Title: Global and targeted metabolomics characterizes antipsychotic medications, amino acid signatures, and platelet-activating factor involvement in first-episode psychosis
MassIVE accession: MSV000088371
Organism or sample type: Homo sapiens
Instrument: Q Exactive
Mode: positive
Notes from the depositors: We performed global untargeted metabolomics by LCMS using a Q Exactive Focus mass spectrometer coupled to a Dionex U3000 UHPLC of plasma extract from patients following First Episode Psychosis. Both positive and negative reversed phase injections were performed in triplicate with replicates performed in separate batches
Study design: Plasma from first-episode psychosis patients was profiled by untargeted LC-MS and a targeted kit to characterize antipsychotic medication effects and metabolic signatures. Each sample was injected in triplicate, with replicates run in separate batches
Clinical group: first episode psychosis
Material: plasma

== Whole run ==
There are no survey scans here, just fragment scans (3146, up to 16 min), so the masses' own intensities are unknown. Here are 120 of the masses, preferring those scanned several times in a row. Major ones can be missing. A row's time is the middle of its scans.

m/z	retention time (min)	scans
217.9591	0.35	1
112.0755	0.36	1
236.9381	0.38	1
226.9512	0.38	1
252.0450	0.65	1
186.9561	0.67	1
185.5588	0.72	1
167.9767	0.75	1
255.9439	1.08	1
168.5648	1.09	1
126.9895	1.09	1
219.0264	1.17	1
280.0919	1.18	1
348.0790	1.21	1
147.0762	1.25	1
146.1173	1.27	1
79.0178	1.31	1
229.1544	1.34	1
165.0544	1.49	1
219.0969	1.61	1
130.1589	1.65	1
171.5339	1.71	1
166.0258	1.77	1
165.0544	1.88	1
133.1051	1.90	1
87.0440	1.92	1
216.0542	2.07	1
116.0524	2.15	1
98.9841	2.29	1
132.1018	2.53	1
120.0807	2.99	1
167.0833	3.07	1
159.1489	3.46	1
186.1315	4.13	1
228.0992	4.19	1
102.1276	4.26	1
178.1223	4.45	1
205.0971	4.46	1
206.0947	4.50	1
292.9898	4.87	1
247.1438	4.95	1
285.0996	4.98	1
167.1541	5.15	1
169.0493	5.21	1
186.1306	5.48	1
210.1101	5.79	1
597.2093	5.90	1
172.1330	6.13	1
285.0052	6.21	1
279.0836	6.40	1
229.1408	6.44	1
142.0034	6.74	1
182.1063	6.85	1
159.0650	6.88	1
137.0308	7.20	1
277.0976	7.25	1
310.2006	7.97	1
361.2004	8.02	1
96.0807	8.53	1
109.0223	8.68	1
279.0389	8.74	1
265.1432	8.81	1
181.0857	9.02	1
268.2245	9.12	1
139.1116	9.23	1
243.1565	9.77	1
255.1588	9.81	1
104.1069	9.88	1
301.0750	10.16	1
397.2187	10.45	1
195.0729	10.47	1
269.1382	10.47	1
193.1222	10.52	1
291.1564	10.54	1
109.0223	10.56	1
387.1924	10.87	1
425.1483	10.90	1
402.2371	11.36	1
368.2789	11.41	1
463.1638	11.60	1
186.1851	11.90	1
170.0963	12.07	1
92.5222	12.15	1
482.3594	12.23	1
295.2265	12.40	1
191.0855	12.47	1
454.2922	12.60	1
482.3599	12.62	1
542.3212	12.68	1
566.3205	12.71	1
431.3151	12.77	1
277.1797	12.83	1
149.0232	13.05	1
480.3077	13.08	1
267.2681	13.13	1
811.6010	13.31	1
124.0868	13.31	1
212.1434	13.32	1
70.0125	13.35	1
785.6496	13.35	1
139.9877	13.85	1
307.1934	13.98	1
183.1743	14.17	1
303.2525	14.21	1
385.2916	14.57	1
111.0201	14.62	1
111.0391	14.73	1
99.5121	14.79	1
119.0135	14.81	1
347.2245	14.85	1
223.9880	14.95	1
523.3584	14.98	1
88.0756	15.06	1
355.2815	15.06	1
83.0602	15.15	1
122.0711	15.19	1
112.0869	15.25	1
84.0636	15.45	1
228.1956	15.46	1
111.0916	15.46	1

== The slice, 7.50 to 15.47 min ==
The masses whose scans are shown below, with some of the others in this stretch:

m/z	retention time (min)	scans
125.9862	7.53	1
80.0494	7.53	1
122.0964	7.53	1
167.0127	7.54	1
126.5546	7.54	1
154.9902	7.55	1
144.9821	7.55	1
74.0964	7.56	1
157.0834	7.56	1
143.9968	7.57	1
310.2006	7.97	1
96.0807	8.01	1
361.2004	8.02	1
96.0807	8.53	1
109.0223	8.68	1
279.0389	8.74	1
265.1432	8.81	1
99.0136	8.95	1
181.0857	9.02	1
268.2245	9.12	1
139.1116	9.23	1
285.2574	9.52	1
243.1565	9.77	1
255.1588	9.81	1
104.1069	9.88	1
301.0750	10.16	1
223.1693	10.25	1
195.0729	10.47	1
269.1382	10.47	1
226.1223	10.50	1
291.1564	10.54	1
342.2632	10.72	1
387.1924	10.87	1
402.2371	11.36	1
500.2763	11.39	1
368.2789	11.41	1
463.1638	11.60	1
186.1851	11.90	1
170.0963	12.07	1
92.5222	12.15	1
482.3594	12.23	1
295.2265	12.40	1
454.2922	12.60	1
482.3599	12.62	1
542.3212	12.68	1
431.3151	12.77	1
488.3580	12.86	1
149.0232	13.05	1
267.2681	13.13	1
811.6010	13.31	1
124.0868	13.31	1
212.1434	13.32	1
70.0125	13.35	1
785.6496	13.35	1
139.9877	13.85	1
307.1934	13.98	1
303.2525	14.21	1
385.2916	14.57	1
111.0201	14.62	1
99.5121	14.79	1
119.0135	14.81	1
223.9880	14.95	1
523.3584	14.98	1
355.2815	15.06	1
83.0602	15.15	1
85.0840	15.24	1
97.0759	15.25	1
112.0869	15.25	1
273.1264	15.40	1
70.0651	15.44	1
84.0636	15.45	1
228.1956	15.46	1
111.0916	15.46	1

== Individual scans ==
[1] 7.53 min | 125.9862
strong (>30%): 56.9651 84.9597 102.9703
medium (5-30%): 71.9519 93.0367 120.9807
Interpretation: Reads as inorganic or metal-containing ion. Estimated probability 0.80.

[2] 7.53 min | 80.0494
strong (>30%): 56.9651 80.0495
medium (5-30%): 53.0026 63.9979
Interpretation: Tentative composition C5H6N+. This spectrum alone may not be enough to confirm it. Some main peaks are unassigned, so the spectrum may be mixed.

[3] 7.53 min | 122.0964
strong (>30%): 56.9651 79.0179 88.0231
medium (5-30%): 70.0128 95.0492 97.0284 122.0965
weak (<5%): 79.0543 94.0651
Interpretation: Tentative composition C8H12N+. A better scan would help confirm this. Some main peaks are unassigned, so the spectrum may be mixed.

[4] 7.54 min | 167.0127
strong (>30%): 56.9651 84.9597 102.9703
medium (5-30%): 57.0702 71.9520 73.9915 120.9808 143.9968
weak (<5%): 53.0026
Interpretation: Reads as inorganic or metal-containing ion. Estimated probability 0.80.

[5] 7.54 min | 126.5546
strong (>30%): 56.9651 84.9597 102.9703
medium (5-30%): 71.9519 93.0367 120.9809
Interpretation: Reads as inorganic or metal-containing ion. Estimated probability 0.80.

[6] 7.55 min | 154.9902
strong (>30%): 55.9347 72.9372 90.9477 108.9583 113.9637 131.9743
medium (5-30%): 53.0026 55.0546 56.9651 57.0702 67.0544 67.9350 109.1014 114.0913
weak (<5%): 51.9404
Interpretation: Reads as inorganic or metal-containing ion. Estimated probability 0.80.

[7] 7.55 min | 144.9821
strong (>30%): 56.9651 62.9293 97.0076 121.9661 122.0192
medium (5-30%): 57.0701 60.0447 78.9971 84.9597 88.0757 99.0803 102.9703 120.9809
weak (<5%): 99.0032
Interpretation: Reads as inorganic or metal-containing ion. A better scan would help confirm this. Estimated probability 0.78.

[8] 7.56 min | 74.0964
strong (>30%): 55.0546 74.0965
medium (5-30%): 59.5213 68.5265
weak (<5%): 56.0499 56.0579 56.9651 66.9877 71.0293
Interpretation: Tentative composition C4H12N+.

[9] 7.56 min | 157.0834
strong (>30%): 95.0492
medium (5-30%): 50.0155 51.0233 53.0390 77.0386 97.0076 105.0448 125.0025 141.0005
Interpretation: Tentative composition C6H14NaO3+. This spectrum alone may not be enough to confirm it.

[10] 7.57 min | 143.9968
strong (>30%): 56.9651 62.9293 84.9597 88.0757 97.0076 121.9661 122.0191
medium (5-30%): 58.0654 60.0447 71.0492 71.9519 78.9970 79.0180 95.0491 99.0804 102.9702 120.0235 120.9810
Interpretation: Reads as inorganic or metal-containing ion. A better scan would help confirm this. Estimated probability 0.78.

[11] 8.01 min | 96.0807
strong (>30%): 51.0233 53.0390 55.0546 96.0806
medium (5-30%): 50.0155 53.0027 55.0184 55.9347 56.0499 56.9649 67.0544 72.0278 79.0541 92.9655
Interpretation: Ion formula C6H10N+; adduct and structure open. Estimated probability 0.99.
Annotated peaks:
50.0155 C4H2+•
51.0233 C4H3+ loss of C2H7N
53.0390 C4H5+ loss of C2H5N
55.0546 C4H7+ loss of C2H3N
56.0499 C3H6N+ loss of C3H4
67.0544 C5H7+ loss of CH3N
79.0541 C6H7+ loss of NH3
96.0806 precursor

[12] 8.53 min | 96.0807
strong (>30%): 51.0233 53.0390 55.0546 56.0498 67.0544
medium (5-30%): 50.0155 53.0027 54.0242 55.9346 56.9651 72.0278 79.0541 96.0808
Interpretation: Ion formula C6H10N+; adduct and structure open. Estimated probability 0.99.
Annotated peaks:
50.0155 C4H2+•
51.0233 C4H3+ loss of C2H7N
53.0390 C4H5+ loss of C2H5N
55.0546 C4H7+ loss of C2H3N
56.0498 C3H6N+ loss of C3H4
67.0544 C5H7+ loss of CH3N
79.0541 C6H7+ loss of NH3
96.0808 precursor

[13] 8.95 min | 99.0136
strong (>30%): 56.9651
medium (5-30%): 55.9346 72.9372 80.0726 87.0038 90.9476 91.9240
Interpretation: Reads as inorganic or metal-containing ion. Estimated probability 0.80.

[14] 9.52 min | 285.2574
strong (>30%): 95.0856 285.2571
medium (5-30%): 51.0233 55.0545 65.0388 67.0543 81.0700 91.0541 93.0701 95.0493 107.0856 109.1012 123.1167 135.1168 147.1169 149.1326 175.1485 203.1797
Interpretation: Ion formula C21H33+; adduct and structure open. Estimated probability 0.99.
Annotated peaks:
51.0233 C4H3+
55.0545 C4H7+
65.0388 C5H5+
67.0543 C5H7+
81.0700 C6H9+
91.0541 C7H7+
93.0701 C7H9+
95.0856 C7H11+
107.0856 C8H11+
109.1012 C8H13+
123.1167 C9H15+
135.1168 C10H15+
147.1169 C11H15+
149.1326 C11H17+
175.1485 C13H19+
203.1797 C15H23+ loss of C6H10
285.2571 precursor

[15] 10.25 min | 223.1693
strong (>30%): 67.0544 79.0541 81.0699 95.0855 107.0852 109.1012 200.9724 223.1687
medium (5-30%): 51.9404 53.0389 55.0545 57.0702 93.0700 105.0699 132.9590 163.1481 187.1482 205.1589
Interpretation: Ion formula C14H23O2+; adduct and structure open. Estimated probability 1.00.
Annotated peaks:
53.0389 C4H5+
55.0545 C4H7+
57.0702 C4H9+
67.0544 C5H7+
79.0541 C6H7+
81.0699 C6H9+
93.0700 C7H9+
95.0855 C7H11+
105.0699 C8H9+
107.0852 C8H11+
109.1012 C8H13+
163.1481 C12H19+ loss of C2H4O2
187.1482 C14H19+ loss of 2 H2O
205.1589 C14H21O+ loss of H2O
223.1687 precursor

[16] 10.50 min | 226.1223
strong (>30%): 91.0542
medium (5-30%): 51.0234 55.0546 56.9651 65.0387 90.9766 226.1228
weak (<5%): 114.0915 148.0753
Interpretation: Ion formula C15H16NO+; adduct and structure open. Estimated probability 0.99.
Annotated peaks:
51.0234 C4H3+
55.0546 C4H7+
65.0387 C5H5+
91.0542 C7H7+
148.0753 C9H10NO+ loss of C6H6
226.1228 precursor

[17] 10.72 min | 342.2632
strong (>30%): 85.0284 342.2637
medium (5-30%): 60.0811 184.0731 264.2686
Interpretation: Tentative composition C19H36NO4+. Estimated probability 0.75.
Annotated peaks:
60.0811 C3H10N+
85.0284 C4H5O2+
264.2686 C18H34N+ loss of CH2O4
342.2637 precursor

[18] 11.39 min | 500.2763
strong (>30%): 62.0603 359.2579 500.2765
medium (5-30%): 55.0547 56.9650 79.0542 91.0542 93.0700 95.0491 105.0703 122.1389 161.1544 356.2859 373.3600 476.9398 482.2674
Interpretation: lysophosphatidylethanolamine; LPE 20:5; C25H42NO7P; [M+H]+.
Annotated peaks:
55.0547 C4H7+
62.0603 C2H8NO+
79.0542 C6H7+
91.0542 C7H7+
93.0700 C7H9+
95.0491 C6H7O+
105.0703 C8H9+
161.1544 C9H21O2+
359.2579 C23H35O3+
482.2674 C25H41NO6P+ loss of H2O
500.2765 precursor

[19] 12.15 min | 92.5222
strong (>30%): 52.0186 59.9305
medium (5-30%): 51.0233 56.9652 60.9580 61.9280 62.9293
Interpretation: No confident formula. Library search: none.

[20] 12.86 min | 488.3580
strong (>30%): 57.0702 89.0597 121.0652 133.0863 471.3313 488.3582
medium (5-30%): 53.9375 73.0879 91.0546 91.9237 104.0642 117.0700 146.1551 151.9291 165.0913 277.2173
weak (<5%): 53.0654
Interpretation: Tentatively CC(C)(C)CC(C)(C)c1ccc(OCCOCCOCCOCCOCCOCCO)cc1 (C26H46O7, [M+NH4]+). Estimated probability 0.69.
Ranked candidates for C26H46O7 [M+NH4]+:
CC(C)(C)CC(C)(C)c1ccc(OCCOCCOCCOCCOCCOCCO)cc1 (69%)
not listed (31%)
Annotated peaks:
57.0702 C4H9+
91.0546 C7H7+
117.0700 C9H9+
121.0652 C8H9O+
165.0913 C10H13O2+
471.3313 C26H47O7+ loss of NH3
488.3582 precursor

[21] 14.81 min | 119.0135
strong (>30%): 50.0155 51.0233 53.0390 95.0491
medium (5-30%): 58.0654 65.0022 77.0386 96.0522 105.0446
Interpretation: Small ions: 53.0390 C4H5+. No confident formula. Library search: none.

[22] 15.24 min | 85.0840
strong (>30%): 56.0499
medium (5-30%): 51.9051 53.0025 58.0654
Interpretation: Likely formula C5H9N ([M+H]+, ion C5H10N+). The selected precursor is its M+1 isotope peak. Estimated probability 0.88.

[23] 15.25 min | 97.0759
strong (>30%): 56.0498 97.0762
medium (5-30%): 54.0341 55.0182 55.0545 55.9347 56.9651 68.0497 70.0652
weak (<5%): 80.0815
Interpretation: Tentative composition C5H9N2+. Estimated probability 0.59.
Annotated peaks:
54.0341 C3H4N+ loss of C2H5N
55.0545 C4H7+ loss of CH2N2
56.0498 C3H6N+ loss of C2H3N
68.0497 C4H6N+ loss of CH3N
70.0652 C4H8N+ loss of HCN
97.0762 precursor

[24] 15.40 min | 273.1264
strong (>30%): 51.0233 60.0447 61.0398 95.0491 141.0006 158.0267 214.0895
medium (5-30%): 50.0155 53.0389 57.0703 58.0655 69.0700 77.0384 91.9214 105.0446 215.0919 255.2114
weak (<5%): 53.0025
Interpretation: Formula candidates: C12H21N2O3S+ 0.69. The first would be C12H20N2O3S as [M+H]+. Under C12H21N2O3S+: assigned ions: 214.0895 C10H16NO2S+, 158.0267 C6H8NO2S+, 141.0006 C6H5O2S+, 105.0446 C6H5N2+, 95.0491 C6H7O+, 77.0384 C6H5+, 69.0700 C5H9+, 60.0447 C2H6NO+, 58.0655 C3H8N+, 57.0703 C4H9+, 53.0389 C4H5+, 53.0025 C3HO+, 51.0233 C4H3+. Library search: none.

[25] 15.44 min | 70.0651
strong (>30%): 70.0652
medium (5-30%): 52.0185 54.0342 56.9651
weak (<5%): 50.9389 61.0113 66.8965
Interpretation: Likely formula C4H7N ([M+H]+, ion C4H8N+).

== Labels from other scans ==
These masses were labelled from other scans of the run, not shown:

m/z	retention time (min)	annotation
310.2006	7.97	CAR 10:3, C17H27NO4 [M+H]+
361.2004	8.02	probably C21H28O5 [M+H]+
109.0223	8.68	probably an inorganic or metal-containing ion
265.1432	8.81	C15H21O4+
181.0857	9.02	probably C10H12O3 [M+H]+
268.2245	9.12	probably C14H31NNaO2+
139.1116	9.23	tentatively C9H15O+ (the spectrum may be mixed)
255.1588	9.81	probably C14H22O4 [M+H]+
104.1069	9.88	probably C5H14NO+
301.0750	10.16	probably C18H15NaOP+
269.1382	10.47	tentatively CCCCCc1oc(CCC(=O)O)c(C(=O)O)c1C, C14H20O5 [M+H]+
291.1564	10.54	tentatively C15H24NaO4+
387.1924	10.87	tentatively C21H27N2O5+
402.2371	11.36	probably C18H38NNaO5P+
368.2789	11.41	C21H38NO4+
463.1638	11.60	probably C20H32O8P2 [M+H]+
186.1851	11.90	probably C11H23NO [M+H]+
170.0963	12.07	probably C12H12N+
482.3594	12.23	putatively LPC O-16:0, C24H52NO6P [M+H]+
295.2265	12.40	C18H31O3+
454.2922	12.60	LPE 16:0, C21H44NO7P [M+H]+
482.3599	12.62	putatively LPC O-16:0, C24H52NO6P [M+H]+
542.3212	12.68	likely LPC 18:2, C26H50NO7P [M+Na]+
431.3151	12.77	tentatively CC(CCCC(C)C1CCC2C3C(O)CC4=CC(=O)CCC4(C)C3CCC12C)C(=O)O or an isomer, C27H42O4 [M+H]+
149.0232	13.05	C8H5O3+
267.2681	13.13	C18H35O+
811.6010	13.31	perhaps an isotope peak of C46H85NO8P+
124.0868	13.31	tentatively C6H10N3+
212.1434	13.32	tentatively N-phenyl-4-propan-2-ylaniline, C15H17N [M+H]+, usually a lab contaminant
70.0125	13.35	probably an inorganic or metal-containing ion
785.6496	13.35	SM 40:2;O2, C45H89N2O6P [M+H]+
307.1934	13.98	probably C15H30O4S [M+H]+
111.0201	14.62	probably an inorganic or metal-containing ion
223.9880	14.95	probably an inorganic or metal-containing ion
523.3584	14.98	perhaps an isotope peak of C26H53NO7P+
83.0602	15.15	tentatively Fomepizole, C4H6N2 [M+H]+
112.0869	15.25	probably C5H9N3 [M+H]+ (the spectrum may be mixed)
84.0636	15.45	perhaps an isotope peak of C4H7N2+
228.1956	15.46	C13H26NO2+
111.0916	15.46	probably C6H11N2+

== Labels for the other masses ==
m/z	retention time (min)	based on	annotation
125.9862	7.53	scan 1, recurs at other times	probably an inorganic or metal-containing ion (perhaps background, or a peak's tail)
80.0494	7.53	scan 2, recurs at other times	tentatively C5H6N+ (the spectrum may be mixed) (perhaps background, or a peak's tail)
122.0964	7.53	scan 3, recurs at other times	tentatively C8H12N+ (the spectrum may be mixed) (perhaps background, or a peak's tail)
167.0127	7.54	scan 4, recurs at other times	probably an inorganic or metal-containing ion (perhaps background, or a peak's tail)
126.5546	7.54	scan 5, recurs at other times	probably an inorganic or metal-containing ion (perhaps background, or a peak's tail)
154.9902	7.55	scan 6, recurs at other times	probably an inorganic or metal-containing ion (perhaps background, or a peak's tail)
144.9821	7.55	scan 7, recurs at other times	probably an inorganic or metal-containing ion (perhaps background, or a peak's tail)
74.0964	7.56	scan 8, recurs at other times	tentatively C4H12N+ (perhaps background, or a peak's tail)
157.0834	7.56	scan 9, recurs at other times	tentatively C6H14NaO3+ (perhaps background, or a peak's tail)
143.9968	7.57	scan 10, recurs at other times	probably an inorganic or metal-containing ion (perhaps background, or a peak's tail)
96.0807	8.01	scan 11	C6H10N+
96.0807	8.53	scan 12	C6H10N+
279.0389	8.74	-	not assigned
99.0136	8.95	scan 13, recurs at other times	probably an inorganic or metal-containing ion (perhaps background, or a peak's tail)
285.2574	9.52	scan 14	C21H33+
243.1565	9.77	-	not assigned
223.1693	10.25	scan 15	C14H23O2+
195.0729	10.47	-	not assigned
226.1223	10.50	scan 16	C15H16NO+
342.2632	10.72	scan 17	tentatively C19H36NO4+
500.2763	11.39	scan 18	LPE 20:5, C25H42NO7P [M+H]+
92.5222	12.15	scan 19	not assigned
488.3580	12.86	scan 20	tentatively CC(C)(C)CC(C)(C)c1ccc(OCCOCCOCCOCCOCCOCCO)cc1, C26H46O7 [M+NH4]+, usually a lab contaminant
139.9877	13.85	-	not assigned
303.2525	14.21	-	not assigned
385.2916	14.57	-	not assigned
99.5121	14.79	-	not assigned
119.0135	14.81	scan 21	not assigned
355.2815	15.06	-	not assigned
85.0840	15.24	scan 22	perhaps an isotope peak of C5H10N+
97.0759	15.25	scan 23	tentatively C5H9N2+
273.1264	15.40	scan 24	not assigned
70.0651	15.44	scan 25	probably C4H7N [M+H]+